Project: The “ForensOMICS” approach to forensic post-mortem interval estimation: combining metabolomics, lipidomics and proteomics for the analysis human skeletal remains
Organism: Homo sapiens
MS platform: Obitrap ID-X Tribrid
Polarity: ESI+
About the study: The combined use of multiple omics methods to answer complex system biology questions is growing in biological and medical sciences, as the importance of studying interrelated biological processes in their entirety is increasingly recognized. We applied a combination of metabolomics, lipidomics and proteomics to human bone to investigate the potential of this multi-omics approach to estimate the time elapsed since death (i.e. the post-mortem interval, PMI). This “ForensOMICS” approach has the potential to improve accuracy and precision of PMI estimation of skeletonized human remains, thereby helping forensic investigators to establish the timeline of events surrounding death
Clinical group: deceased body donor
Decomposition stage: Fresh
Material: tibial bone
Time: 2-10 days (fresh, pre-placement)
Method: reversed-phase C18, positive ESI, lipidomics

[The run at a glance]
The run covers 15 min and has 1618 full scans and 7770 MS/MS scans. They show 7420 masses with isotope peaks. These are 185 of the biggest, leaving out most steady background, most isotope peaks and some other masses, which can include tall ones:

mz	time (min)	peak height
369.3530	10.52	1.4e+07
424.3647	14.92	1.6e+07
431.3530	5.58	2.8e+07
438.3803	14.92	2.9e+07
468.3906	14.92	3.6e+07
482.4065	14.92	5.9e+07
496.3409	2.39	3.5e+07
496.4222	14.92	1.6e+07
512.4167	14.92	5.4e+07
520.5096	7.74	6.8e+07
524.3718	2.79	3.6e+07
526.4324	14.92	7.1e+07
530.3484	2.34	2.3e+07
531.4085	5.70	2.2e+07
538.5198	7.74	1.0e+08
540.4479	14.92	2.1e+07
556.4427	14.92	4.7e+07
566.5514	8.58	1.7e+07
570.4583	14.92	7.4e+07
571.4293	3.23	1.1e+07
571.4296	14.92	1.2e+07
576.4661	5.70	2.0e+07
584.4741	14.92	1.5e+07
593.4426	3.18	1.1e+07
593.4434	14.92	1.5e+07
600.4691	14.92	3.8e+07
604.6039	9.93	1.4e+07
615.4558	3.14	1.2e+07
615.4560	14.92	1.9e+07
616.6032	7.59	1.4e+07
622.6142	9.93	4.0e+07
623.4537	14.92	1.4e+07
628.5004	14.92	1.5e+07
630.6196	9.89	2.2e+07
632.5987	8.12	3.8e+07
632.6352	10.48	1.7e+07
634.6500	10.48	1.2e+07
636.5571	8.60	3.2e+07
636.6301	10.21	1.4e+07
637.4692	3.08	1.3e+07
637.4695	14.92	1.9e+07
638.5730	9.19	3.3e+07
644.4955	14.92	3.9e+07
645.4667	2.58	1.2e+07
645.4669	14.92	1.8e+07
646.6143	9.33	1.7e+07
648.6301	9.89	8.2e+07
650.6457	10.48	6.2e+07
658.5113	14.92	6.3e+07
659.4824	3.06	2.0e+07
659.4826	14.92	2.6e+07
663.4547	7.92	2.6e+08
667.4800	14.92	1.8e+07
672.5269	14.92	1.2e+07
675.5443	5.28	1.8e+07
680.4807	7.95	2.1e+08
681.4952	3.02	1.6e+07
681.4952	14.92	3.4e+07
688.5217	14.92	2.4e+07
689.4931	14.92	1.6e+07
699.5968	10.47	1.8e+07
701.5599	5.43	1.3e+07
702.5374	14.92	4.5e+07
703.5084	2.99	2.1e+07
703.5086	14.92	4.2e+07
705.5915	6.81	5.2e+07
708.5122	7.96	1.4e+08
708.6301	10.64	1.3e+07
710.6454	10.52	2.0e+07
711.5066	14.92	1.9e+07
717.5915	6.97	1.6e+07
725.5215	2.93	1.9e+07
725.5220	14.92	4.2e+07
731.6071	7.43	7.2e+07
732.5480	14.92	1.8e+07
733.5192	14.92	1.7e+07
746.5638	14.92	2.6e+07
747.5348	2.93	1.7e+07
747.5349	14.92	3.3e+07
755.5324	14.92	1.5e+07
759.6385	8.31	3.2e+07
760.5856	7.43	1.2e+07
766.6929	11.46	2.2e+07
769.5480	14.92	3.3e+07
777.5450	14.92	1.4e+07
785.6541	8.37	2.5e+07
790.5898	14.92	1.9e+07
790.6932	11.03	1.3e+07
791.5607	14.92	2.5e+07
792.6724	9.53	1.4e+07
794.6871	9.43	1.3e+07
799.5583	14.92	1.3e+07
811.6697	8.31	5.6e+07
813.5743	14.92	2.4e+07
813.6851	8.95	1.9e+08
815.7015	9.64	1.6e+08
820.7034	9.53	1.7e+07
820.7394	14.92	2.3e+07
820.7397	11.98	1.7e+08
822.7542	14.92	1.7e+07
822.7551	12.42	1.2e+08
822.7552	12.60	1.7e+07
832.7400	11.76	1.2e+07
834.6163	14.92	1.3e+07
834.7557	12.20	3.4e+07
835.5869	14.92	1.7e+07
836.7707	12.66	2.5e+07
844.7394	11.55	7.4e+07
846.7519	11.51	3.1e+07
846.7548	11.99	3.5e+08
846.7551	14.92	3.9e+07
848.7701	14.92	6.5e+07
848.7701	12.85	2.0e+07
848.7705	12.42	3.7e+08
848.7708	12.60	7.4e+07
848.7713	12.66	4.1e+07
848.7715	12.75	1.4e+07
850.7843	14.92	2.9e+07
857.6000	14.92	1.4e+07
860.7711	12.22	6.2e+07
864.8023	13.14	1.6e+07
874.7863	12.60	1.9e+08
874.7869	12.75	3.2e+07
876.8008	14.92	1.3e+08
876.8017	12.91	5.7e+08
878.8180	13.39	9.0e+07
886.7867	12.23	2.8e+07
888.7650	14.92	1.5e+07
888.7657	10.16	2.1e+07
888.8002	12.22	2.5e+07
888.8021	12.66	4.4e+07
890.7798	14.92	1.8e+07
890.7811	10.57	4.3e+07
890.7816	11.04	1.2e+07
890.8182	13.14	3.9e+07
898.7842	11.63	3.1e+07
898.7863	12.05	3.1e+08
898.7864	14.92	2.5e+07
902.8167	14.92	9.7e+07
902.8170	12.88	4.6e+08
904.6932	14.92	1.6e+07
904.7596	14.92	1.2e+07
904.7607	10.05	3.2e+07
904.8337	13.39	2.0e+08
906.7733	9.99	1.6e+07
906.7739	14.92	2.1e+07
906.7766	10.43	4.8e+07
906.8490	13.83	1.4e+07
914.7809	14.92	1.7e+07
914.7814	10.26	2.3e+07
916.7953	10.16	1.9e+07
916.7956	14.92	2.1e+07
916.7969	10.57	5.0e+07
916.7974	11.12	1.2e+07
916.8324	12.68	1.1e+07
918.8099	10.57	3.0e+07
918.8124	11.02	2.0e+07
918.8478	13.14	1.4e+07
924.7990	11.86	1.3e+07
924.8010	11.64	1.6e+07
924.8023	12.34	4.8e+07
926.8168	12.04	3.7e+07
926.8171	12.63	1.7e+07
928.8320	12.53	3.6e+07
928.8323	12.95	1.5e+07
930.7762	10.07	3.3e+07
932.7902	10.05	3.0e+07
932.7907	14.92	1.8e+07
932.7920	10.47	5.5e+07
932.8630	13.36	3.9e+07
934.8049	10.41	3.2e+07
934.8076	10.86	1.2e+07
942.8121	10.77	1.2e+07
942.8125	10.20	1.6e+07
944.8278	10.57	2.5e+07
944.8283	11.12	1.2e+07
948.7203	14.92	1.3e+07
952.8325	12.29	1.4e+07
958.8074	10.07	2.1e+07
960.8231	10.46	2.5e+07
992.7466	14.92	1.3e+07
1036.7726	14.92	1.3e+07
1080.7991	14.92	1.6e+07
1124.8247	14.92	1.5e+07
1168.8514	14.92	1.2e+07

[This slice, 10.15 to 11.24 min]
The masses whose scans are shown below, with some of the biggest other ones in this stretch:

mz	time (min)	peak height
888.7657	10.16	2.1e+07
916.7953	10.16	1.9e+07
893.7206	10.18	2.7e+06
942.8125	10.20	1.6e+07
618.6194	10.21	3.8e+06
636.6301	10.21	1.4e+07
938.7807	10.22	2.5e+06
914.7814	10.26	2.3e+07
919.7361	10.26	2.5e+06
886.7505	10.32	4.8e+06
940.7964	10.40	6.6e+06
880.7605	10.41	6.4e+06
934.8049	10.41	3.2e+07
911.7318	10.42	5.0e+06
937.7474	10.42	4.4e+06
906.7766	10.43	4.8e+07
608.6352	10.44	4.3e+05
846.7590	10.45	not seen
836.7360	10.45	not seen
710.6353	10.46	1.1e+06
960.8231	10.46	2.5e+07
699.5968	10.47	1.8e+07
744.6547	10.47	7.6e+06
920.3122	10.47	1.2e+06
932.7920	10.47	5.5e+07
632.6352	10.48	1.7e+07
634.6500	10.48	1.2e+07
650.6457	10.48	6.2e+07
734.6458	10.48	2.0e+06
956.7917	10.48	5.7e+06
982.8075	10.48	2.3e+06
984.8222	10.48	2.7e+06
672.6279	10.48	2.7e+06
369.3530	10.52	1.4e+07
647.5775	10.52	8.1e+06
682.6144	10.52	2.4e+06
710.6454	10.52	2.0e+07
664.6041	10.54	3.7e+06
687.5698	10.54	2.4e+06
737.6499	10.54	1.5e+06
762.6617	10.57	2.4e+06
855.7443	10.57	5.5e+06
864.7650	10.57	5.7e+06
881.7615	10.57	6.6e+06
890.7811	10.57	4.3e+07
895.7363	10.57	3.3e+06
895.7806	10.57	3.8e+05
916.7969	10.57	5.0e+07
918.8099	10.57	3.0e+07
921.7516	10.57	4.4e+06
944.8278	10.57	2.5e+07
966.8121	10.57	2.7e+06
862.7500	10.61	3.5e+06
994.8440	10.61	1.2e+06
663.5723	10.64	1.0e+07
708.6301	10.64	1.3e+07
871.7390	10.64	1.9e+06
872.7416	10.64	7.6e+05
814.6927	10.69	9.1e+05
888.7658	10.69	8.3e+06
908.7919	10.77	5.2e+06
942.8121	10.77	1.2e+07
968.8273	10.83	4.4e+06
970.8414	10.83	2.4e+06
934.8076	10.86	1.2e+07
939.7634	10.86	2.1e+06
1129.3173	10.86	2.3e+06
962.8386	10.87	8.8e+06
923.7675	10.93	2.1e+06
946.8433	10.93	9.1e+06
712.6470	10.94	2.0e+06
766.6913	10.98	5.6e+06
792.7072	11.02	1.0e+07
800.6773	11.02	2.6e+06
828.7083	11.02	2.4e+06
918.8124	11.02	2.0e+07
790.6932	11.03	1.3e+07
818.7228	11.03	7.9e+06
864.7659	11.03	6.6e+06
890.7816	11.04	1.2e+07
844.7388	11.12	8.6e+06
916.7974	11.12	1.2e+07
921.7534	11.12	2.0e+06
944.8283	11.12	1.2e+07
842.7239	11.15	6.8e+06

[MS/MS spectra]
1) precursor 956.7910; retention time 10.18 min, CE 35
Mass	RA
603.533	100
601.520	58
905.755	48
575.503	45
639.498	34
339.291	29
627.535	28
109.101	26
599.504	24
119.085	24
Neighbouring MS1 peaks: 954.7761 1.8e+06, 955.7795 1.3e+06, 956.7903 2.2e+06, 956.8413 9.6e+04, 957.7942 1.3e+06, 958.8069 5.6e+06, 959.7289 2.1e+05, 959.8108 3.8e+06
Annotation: Ion formula probably C59H106NO8+.
Assigned peaks:
639.498 C41H67O5+
627.535 C41H71O4+
603.533 C39H71O4+
601.520 C39H69O4+
599.504 C39H67O4+
575.503 C37H67O4+
339.291 C24H37N+•
119.085 C9H11+
109.101 C8H13+

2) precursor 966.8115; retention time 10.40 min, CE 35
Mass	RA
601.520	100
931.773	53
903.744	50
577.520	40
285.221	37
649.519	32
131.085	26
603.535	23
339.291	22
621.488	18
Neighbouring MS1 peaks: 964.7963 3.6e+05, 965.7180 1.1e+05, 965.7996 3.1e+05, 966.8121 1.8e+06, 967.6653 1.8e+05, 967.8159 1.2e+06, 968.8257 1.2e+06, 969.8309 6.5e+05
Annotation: Ion formula probably C59H109NNaO7+. Another ion of the same compound would help confirm this.
Assigned peaks:
603.535 C39H71O4+
601.520 C39H69O4+
577.520 C37H69O4+
339.291 C21H39O3+
285.221 C20H29O+
131.085 C10H11+

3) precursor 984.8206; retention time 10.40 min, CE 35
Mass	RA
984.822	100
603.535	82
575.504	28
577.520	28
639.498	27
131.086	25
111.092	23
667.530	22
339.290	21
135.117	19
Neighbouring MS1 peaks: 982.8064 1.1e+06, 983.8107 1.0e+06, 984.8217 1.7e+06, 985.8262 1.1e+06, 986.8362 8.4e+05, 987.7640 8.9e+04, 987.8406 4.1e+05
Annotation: Fragments with one fitting formula: 135.117 C10H15+, 131.086 C10H11+, 111.092 C6H11N2+. No formula scored well. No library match.

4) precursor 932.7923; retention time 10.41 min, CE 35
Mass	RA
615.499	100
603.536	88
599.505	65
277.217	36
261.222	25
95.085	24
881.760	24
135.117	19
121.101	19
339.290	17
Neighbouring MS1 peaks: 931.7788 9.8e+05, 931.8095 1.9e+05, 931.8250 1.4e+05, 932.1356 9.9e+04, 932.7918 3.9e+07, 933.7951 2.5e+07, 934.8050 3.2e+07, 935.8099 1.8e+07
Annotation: C57H106NO8+; most likely C57H102O8 as [M+NH4]+. No structure assigned. Class: Glycerolipids.
Assigned peaks:
615.499 C39H67O5+
603.536 C39H71O4+
599.505 C39H67O4+
339.290 C21H39O3+
277.217 C18H29O2+
261.222 C18H29O+
135.117 C10H15+
121.101 C9H13+
95.085 C7H11+

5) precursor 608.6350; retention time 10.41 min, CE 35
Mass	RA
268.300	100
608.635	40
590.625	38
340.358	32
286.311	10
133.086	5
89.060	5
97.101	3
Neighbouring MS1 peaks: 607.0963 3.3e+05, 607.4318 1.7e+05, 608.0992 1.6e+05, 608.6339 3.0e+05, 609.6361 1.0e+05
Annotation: C40H82NO2+; most likely C40H81NO2 as [M+H]+. No structure assigned.
Assigned peaks:
608.635 C40H82NO2+ precursor
590.625 C40H80NO+ (H2O lost)
340.358 C22H46NO+
286.311 C18H40NO+
268.300 C18H38N+

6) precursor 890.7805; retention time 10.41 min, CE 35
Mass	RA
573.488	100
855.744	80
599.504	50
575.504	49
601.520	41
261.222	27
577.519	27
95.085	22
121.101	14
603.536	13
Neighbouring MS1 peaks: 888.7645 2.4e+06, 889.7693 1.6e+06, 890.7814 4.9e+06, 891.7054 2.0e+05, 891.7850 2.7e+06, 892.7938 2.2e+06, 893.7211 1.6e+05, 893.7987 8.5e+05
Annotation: C55H104NO7+; most likely C55H100O7 as [M+NH4]+. No structure assigned. Class: Glycerolipids.
Assigned peaks:
855.744 C55H99O6+ (H2O + NH3 lost)
603.536 C39H71O4+
601.520 C39H69O4+
577.519 C37H69O4+
575.504 C37H67O4+
573.488 C37H65O4+
261.222 C18H29O+
121.101 C9H13+
95.085 C7H11+

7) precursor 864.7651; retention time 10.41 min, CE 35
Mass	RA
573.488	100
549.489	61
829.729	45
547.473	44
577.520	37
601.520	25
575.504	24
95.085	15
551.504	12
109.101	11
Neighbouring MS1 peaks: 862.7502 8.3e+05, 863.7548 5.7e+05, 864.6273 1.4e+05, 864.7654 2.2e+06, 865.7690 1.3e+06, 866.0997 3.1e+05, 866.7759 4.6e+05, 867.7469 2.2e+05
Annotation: Ion formula C53H102NO7+; adduct and structure open. Class: Glycerolipids.
Assigned peaks:
829.729 C53H97O6+ (H2O + NH3 lost)
577.520 C37H69O4+
575.504 C37H67O4+
551.504 C35H67O4+
549.489 C35H65O4+
547.473 C35H63O4+
109.101 C8H13+
95.085 C7H11+

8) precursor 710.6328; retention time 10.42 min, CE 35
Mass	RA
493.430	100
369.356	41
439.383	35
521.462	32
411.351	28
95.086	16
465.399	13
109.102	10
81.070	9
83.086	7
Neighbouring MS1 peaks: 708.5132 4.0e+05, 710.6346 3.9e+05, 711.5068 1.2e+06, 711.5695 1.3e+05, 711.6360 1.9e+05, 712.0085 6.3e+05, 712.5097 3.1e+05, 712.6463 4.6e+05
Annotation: Ion formula C43H84NO6+; adduct and structure open. This scan alone may not settle the call.

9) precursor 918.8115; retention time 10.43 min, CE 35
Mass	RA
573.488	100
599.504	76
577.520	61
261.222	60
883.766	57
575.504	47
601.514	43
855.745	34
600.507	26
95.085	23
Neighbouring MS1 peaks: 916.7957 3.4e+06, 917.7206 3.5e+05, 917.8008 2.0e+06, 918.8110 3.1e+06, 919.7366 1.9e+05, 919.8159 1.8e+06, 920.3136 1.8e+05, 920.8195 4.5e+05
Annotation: C57H108NO7+; most likely C57H104O7 as [M+NH4]+. No structure assigned.
Assigned peaks:
855.745 C55H99O6+
577.520 C37H69O4+
575.504 C37H67O4+
573.488 C37H65O4+
261.222 C18H29O+
95.085 C7H11+

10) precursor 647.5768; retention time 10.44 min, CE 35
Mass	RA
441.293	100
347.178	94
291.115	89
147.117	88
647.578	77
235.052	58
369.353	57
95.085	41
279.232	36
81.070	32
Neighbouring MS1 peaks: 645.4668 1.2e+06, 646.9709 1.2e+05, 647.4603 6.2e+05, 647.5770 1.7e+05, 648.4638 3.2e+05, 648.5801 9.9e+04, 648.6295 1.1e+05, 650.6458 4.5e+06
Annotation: Fragments with one fitting formula: 147.117 C11H15+, 95.085 C7H11+, 81.070 C6H9+. No formula scored well. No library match. The spectrum may be mixed.

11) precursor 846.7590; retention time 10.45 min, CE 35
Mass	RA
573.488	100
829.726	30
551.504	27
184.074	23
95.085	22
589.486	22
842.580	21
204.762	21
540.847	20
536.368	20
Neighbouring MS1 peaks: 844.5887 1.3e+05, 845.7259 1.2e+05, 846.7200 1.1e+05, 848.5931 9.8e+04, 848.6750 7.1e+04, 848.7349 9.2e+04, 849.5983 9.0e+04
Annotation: [M+NH4]+ of TG 50:3, C53H96O6 (rule-based lipid annotation).
Assigned peaks:
829.726 C53H97O6+ (NH3 lost)
573.488 C37H65O4+
551.504 C35H67O4+
95.085 C7H11+

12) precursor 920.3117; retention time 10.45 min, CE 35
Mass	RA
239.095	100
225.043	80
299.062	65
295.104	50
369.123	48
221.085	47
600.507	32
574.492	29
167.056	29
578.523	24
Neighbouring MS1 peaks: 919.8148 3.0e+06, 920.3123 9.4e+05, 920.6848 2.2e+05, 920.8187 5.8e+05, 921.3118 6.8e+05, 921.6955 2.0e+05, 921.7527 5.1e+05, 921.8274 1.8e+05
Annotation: No formula scored well. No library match. The spectrum may be mixed.

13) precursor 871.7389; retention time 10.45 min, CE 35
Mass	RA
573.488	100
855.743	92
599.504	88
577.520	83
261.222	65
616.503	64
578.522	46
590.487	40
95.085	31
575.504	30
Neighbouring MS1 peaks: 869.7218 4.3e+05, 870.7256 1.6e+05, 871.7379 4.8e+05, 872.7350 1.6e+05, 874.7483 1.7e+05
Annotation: Ion formula probably C55H99O7+.
Assigned peaks:
599.504 C39H67O4+
577.520 C37H69O4+
575.504 C37H67O4+
573.488 C37H65O4+
261.222 C18H29O+
95.085 C7H11+

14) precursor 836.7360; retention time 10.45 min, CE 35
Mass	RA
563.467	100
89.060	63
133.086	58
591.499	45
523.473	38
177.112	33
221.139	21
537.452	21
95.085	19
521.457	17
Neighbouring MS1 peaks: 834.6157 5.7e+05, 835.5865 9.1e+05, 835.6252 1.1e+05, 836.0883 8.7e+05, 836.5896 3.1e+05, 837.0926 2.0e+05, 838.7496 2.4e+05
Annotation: Ion formula probably C51H98NO7+.
Assigned peaks:
591.499 C37H67O5+
563.467 C35H63O5+
537.452 C33H61O5+
523.473 C33H63O4+
521.457 C33H61O4+
95.085 C7H11+

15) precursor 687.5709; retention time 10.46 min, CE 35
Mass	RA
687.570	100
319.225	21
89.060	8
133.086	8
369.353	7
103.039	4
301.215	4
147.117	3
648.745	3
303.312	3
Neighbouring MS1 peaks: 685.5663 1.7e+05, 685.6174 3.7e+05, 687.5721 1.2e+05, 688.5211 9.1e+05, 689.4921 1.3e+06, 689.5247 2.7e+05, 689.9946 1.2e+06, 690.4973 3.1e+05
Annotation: Probably CE 18:2;O, C45H76O3, as [M+Na]+. Another ion of the same compound would help confirm this.
Assigned peaks:
687.570 C45H76NaO3+ precursor
319.225 C18H32NaO3+
301.215 C18H30NaO2+
147.117 C11H15+
103.039 C4H7O3+

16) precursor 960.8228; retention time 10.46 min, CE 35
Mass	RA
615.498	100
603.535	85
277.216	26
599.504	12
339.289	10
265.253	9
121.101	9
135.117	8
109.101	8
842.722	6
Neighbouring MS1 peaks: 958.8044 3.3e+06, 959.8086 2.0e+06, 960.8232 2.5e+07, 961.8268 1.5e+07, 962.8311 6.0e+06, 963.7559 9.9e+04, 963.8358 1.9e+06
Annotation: Ion formula probably C59H110NO8+.
Assigned peaks:
842.722 C53H96NO6+ (C6H14O2 lost)
615.498 C39H67O5+
603.535 C39H71O4+
599.504 C39H67O4+
339.289 C21H39O3+
277.216 C18H29O2+
265.253 C18H33O+
135.117 C10H15+
121.101 C9H13+
109.101 C8H13+

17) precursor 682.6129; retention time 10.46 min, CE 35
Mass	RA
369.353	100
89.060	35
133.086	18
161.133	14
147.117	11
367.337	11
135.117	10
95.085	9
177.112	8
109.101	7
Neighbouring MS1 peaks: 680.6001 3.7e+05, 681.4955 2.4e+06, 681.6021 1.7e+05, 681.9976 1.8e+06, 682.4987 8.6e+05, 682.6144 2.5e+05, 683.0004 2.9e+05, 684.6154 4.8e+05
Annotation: Comes out with scan 15, and together they fit one molecule, C45H76O3, as [M+Na]+ there and [M+NH4]+ here. Probably CE 18:2;O, C45H76O3, as [M+NH4]+. The spectrum may be mixed.
Assigned peaks:
369.353 C27H45+
367.337 C27H43+
161.133 C12H17+
147.117 C11H15+
135.117 C10H15+
109.101 C8H13+
95.085 C7H11+

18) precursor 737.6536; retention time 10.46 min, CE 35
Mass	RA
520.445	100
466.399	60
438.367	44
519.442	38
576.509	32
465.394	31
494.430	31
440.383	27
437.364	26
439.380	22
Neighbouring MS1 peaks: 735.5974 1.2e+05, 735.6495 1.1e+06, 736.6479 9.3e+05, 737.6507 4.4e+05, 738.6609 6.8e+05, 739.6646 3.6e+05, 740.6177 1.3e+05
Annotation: No formula scored well. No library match.

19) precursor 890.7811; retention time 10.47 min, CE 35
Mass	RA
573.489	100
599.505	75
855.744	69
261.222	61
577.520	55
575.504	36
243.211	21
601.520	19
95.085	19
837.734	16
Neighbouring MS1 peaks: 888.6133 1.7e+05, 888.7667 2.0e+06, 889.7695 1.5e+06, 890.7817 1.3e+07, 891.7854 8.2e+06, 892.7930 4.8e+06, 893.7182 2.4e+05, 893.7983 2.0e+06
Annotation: C55H104NO7+; most likely C55H100O7 as [M+NH4]+. No structure assigned. Class: Glycerolipids.
Assigned peaks:
855.744 C55H99O6+ (H2O + NH3 lost)
837.734 C55H97O5+ (2 H2O + NH3 lost)
601.520 C39H69O4+
577.520 C37H69O4+
575.504 C37H67O4+
573.489 C37H65O4+
261.222 C18H29O+
243.211 C18H27+
95.085 C7H11+

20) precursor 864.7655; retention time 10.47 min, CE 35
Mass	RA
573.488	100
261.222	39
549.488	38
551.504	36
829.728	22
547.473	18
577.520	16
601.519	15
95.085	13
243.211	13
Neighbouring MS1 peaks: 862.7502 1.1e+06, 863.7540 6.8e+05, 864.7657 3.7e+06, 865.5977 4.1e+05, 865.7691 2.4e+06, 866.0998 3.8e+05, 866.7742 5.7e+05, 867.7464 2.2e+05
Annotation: Ion formula C53H102NO7+; adduct and structure open. Class: Glycerolipids.
Assigned peaks:
829.728 C53H97O6+ (H2O + NH3 lost)
577.520 C37H69O4+
551.504 C35H67O4+
549.488 C35H65O4+
547.473 C35H63O4+
261.222 C18H29O+
243.211 C18H27+
95.085 C7H11+

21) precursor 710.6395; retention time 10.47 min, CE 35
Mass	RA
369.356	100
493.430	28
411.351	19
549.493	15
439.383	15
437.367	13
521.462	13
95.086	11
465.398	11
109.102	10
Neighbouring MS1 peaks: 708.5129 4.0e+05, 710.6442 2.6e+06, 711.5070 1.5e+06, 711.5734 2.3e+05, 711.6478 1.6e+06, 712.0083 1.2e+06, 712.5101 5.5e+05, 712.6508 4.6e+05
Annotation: No formula scored well. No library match.

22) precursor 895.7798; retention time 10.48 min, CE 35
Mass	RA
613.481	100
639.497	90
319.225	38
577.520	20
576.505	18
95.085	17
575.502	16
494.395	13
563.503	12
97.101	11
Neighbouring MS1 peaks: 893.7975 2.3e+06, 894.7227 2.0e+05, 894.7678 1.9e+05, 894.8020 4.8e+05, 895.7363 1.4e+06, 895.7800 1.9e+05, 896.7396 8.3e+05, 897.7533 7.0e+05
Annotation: Fragments with one fitting formula: 97.101 C7H13+, 95.085 C7H11+. No formula scored well. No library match. The spectrum may be mixed.

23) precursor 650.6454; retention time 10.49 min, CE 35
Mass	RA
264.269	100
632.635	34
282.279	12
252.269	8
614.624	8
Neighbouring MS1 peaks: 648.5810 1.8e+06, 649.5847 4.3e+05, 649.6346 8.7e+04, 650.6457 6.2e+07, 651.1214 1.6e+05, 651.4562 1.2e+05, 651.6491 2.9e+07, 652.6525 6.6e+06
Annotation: [M+H]+ of Cer 18:1;O2/24:0, C42H83NO3 (rule-based lipid annotation).
Assigned peaks:
632.635 C42H82NO2+ (H2O lost)
614.624 C42H80NO+ (2 H2O lost)
282.279 C18H36NO+
264.269 C18H34N+
252.269 C17H34N+

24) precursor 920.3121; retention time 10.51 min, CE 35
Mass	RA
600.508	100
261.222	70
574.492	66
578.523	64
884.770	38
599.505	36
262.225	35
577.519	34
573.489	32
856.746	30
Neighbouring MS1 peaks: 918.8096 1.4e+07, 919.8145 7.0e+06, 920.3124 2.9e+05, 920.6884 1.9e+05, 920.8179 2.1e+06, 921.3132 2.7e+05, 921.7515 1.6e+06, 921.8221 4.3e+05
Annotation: No formula scored well. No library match. The spectrum may be mixed.

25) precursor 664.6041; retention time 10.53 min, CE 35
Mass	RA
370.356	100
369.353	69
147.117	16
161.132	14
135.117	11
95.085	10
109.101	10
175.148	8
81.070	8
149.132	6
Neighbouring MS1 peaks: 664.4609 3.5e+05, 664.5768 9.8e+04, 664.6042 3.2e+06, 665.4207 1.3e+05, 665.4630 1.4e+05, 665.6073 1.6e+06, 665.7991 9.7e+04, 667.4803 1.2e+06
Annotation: Lipid: CE 18:3 (C45H74O2, [M+NH4]+).
Assigned peaks:
369.353 C27H45+
175.148 C13H19+
161.132 C12H17+
149.132 C11H17+
147.117 C11H15+
135.117 C10H15+
109.101 C8H13+
95.085 C7H11+
81.070 C6H9+

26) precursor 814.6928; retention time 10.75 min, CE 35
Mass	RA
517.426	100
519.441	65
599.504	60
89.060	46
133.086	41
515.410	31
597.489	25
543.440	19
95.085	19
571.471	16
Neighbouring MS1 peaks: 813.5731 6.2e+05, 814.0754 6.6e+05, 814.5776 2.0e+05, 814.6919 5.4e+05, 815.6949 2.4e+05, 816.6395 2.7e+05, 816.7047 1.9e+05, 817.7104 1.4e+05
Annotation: C51H92NO6+; most likely C51H88O6 as [M+NH4]+. No structure assigned. Class: Glycerolipids.
Assigned peaks:
599.504 C39H67O4+
597.489 C39H65O4+
571.471 C37H63O4+
543.440 C35H59O4+
519.441 C33H59O4+
517.426 C33H57O4+
515.410 C33H55O4+
95.085 C7H11+

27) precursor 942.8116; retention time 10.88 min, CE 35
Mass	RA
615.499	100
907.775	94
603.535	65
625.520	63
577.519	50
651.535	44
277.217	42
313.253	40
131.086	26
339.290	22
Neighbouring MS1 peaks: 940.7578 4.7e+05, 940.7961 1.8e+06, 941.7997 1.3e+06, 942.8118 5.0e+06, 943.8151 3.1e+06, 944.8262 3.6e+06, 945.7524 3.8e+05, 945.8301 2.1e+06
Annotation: Ion formula probably C59H108NO7+.
Assigned peaks:
907.775 C59H103O6+ (H2O + NH3 lost)
625.520 C41H69O4+
615.499 C39H67O5+
603.535 C39H71O4+
577.519 C37H69O4+
339.290 C21H39O3+
313.253 C22H33O+
277.217 C18H29O2+
131.086 C10H11+

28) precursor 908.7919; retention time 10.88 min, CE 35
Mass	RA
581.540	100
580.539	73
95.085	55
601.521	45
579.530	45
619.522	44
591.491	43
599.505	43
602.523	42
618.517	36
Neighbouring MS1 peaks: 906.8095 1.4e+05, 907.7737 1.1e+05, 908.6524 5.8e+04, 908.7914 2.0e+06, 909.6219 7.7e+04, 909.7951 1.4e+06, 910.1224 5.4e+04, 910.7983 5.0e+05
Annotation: Ion formula probably C55H106NO8+.

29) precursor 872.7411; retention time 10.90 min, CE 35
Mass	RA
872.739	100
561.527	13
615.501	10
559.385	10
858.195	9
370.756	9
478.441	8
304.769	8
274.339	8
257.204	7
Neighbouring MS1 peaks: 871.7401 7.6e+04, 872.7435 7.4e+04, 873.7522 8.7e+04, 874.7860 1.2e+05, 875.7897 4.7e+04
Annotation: Ion formula probably C55H99O7+. What was isolated is the M+1 isotope of that ion.

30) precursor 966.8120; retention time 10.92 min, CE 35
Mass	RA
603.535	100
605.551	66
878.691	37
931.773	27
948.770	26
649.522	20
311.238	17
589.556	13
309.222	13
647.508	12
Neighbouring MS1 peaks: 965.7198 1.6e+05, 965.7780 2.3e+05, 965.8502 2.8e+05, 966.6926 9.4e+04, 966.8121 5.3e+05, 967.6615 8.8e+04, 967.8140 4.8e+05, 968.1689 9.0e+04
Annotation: Ion formula probably C59H109NNaO7+. Another ion of the same compound would help confirm this.
Assigned peaks:
605.551 C39H73O4+
603.535 C39H71O4+
589.556 C39H73O3+
309.222 C22H29O+

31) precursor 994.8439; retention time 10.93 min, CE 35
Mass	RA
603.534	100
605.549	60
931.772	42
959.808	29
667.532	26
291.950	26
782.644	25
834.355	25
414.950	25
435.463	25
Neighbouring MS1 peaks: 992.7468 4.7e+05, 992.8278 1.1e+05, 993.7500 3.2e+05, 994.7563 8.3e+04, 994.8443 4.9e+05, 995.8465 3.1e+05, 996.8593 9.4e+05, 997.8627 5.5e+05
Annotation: No formula scored well. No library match.

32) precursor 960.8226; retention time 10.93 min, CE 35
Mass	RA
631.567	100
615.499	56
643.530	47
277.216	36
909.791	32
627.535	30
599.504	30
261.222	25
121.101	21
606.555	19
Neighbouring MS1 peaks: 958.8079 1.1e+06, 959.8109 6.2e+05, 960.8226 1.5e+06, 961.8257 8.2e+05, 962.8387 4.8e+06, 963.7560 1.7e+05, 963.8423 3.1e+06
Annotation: Ion formula probably C59H110NO8+.
Assigned peaks:
643.530 C41H71O5+
631.567 C41H75O4+
627.535 C41H71O4+
615.499 C39H67O5+
599.504 C39H67O4+
277.216 C18H29O2+
261.222 C18H29O+
121.101 C9H13+

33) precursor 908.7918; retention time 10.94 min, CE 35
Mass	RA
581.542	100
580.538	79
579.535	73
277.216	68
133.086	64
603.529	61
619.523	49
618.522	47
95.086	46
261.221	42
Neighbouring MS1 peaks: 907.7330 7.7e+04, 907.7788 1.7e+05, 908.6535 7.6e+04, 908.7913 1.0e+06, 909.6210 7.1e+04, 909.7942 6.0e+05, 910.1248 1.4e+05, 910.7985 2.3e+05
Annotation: Fragments with one fitting formula: 95.086 C7H11+. No formula scored well. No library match.

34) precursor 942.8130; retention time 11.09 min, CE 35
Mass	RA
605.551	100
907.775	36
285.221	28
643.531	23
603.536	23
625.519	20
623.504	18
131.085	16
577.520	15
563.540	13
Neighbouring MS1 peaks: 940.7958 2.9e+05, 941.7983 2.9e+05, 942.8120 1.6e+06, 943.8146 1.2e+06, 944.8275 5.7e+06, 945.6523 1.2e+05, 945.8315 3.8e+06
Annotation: Ion formula probably C59H108NO7+.
Assigned peaks:
907.775 C59H103O6+ (H2O + NH3 lost)
643.531 C41H71O5+
625.519 C41H69O4+
605.551 C39H73O4+
603.536 C39H71O4+
577.520 C37H69O4+
563.540 C37H71O3+
285.221 C20H29O+
131.085 C10H11+

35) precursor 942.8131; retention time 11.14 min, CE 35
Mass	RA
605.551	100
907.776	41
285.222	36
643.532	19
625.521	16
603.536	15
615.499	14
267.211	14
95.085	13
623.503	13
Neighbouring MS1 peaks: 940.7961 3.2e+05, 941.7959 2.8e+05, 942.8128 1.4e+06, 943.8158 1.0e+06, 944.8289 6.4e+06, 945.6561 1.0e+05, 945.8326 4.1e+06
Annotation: Ion formula probably C59H108NO7+.
Assigned peaks:
907.776 C59H103O6+ (H2O + NH3 lost)
643.532 C41H71O5+
625.521 C41H69O4+
615.499 C39H67O5+
605.551 C39H73O4+
603.536 C39H71O4+
285.222 C20H29O+
267.211 C20H27+
95.085 C7H11+

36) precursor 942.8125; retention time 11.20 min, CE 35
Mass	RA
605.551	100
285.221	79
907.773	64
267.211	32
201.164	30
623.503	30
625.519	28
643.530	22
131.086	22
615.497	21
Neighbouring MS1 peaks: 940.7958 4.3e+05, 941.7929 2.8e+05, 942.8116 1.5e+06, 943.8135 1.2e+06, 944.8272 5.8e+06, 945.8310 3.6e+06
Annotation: Ion formula probably C59H108NO7+.
Assigned peaks:
907.773 C59H103O6+ (H2O + NH3 lost)
643.530 C41H71O5+
625.519 C41H69O4+
615.497 C39H67O5+
605.551 C39H73O4+
285.221 C20H29O+
267.211 C20H27+
201.164 C15H21+
131.086 C10H11+

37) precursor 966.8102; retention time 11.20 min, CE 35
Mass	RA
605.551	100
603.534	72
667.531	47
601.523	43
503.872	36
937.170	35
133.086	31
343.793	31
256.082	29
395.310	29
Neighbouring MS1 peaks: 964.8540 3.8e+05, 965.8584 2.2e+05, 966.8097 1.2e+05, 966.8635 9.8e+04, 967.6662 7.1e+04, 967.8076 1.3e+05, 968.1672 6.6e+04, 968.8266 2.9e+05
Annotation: Ion formula probably C59H109NNaO7+. Another ion of the same compound would help confirm this.

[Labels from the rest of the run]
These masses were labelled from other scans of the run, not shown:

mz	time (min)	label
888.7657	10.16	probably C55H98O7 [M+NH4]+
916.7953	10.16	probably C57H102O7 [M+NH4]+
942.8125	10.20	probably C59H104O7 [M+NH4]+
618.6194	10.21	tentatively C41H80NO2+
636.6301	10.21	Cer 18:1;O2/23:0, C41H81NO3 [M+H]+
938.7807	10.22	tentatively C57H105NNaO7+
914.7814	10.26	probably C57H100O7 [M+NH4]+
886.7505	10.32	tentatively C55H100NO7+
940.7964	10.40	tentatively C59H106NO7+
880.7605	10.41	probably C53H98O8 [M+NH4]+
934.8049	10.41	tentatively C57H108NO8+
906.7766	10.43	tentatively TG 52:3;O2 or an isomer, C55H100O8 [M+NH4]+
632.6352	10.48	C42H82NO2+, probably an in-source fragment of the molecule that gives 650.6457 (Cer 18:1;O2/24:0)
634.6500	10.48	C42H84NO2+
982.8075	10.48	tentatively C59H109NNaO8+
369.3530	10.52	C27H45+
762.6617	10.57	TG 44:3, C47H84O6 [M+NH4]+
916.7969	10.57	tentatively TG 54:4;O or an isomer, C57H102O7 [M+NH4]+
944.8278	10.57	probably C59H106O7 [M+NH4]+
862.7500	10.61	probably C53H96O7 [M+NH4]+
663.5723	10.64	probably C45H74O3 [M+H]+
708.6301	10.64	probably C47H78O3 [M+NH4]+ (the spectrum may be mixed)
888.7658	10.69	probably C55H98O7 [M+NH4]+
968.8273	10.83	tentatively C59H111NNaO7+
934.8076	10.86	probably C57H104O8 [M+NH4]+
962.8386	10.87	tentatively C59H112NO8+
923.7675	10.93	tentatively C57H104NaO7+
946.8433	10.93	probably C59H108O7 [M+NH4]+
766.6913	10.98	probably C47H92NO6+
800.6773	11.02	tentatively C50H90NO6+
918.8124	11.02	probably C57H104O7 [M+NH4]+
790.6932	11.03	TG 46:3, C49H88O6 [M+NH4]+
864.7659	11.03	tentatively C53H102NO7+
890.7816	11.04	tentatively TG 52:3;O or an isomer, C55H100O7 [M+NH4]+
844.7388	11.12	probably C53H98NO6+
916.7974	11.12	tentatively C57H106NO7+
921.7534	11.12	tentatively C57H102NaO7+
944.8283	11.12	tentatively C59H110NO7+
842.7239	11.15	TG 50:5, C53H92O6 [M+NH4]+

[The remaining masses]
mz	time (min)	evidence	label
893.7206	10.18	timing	probably [M+Na]+ of the molecule that gives 888.7657 (C55H98O7)
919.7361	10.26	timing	probably [M+Na]+ of the molecule that gives 914.7814 (C57H100O7)
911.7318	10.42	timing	probably [M+Na]+ of the molecule that gives 906.7766 (tentatively TG 52:3;O2 or an isomer)
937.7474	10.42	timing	probably [M+Na]+ of the molecule that gives 932.7920 (C57H102O8)
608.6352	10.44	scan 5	probably C40H81NO2 [M+H]+
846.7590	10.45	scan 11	TG 50:3, C53H96O6 [M+NH4]+ (not in the survey scan, so doubtful)
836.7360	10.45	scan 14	tentatively C51H98NO7+ (not in the survey scan, so doubtful)
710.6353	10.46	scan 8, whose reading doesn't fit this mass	unknown
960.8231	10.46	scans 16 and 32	tentatively C59H110NO8+
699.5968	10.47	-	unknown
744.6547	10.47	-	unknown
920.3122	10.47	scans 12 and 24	unknown
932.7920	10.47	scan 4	probably C57H102O8 [M+NH4]+
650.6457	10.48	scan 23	Cer 18:1;O2/24:0, C42H83NO3 [M+H]+
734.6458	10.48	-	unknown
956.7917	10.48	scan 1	tentatively C59H106NO8+
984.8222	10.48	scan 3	unknown
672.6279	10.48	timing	probably [M+Na]+ of the molecule that gives 650.6457 (Cer 18:1;O2/24:0)
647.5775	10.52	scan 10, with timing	probably [M+H]+ of the molecule that gives 664.6041 (CE 18:3)
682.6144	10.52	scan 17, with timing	probably [M+NH4]+ of the molecule that gives 687.5698 (likely CE 18:2;O)
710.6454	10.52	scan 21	unknown
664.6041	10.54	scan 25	CE 18:3, C45H74O2 [M+NH4]+
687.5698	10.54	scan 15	likely CE 18:2;O, C45H76O3 [M+Na]+
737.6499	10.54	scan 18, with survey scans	probably an isotope peak of 736.6465
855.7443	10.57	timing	probably [M+H-H2O]+ of the molecule that gives 890.7811 (C55H100O7)
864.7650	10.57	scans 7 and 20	C53H102NO7+
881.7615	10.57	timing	probably [M+H-H2O]+ of the molecule that gives 916.7969 (tentatively TG 54:4;O or an isomer)
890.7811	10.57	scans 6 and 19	probably C55H100O7 [M+NH4]+
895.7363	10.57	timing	probably [M+Na]+ of the molecule that gives 890.7811 (C55H100O7)
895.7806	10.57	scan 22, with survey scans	probably an isotope peak of 894.7753
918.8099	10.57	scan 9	probably C57H104O7 [M+NH4]+
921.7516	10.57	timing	probably [M+Na]+ of the molecule that gives 916.7969 (tentatively TG 54:4;O or an isomer)
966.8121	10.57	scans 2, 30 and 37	tentatively C59H109NNaO7+
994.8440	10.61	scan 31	unknown
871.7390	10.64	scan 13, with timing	probably [M+H]+ of the molecule that gives 888.7658 (C55H98O7)
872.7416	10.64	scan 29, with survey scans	probably an isotope peak of 871.7390
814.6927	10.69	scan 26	probably C51H88O6 [M+NH4]+
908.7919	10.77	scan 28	tentatively C55H106NO8+
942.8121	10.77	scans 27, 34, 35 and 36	tentatively C59H108NO7+
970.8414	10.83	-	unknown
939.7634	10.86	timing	probably [M+Na]+ of the molecule that gives 934.8076 (C57H104O8)
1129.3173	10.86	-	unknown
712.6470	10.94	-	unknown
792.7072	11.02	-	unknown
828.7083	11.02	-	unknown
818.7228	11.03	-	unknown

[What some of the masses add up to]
- At 10.16 min, 2 masses probably come from one molecule, C55H98O7: 888.7657 [M+NH4]+ and 893.7206 [M+Na]+.
- At 10.26 min, 2 masses probably come from one molecule, C57H100O7: 914.7814 [M+NH4]+ and 919.7361 [M+Na]+.
- At 10.43 min, 2 masses probably come from one molecule, tentatively TG 52:3;O2 or an isomer (C55H100O8): 906.7766 [M+NH4]+ and 911.7318 [M+Na]+.
- At 10.47 min, 2 masses probably come from one molecule, C57H102O8: 932.7920 [M+NH4]+ and 937.7474 [M+Na]+.
- At 10.48 min, 3 masses probably come from one molecule, Cer 18:1;O2/24:0 (C42H83NO3): 650.6457 [M+H]+, 672.6279 [M+Na]+ and 632.6352 fragment.
- At 10.54 min, 2 masses probably come from one molecule, CE 18:3 (C45H74O2): 664.6041 [M+NH4]+ and 647.5775 [M+H]+.
- At 10.54 min, 2 masses probably come from one molecule, likely CE 18:2;O (C45H76O3): 687.5698 [M+Na]+ and 682.6144 [M+NH4]+.
- At 10.57 min, 3 masses probably come from one molecule, tentatively TG 54:4;O or an isomer (C57H102O7): 916.7969 [M+NH4]+, 921.7516 [M+Na]+ and 881.7615 [M+H-H2O]+.
- At 10.57 min, 3 masses probably come from one molecule, C55H100O7: 890.7811 [M+NH4]+, 895.7363 [M+Na]+ and 855.7443 [M+H-H2O]+.
- At 10.69 min, 2 masses probably come from one molecule, C55H98O7: 888.7658 [M+NH4]+ and 871.7390 [M+H]+.
- At 10.86 min, 2 masses probably come from one molecule, C57H104O8: 934.8076 [M+NH4]+ and 939.7634 [M+Na]+.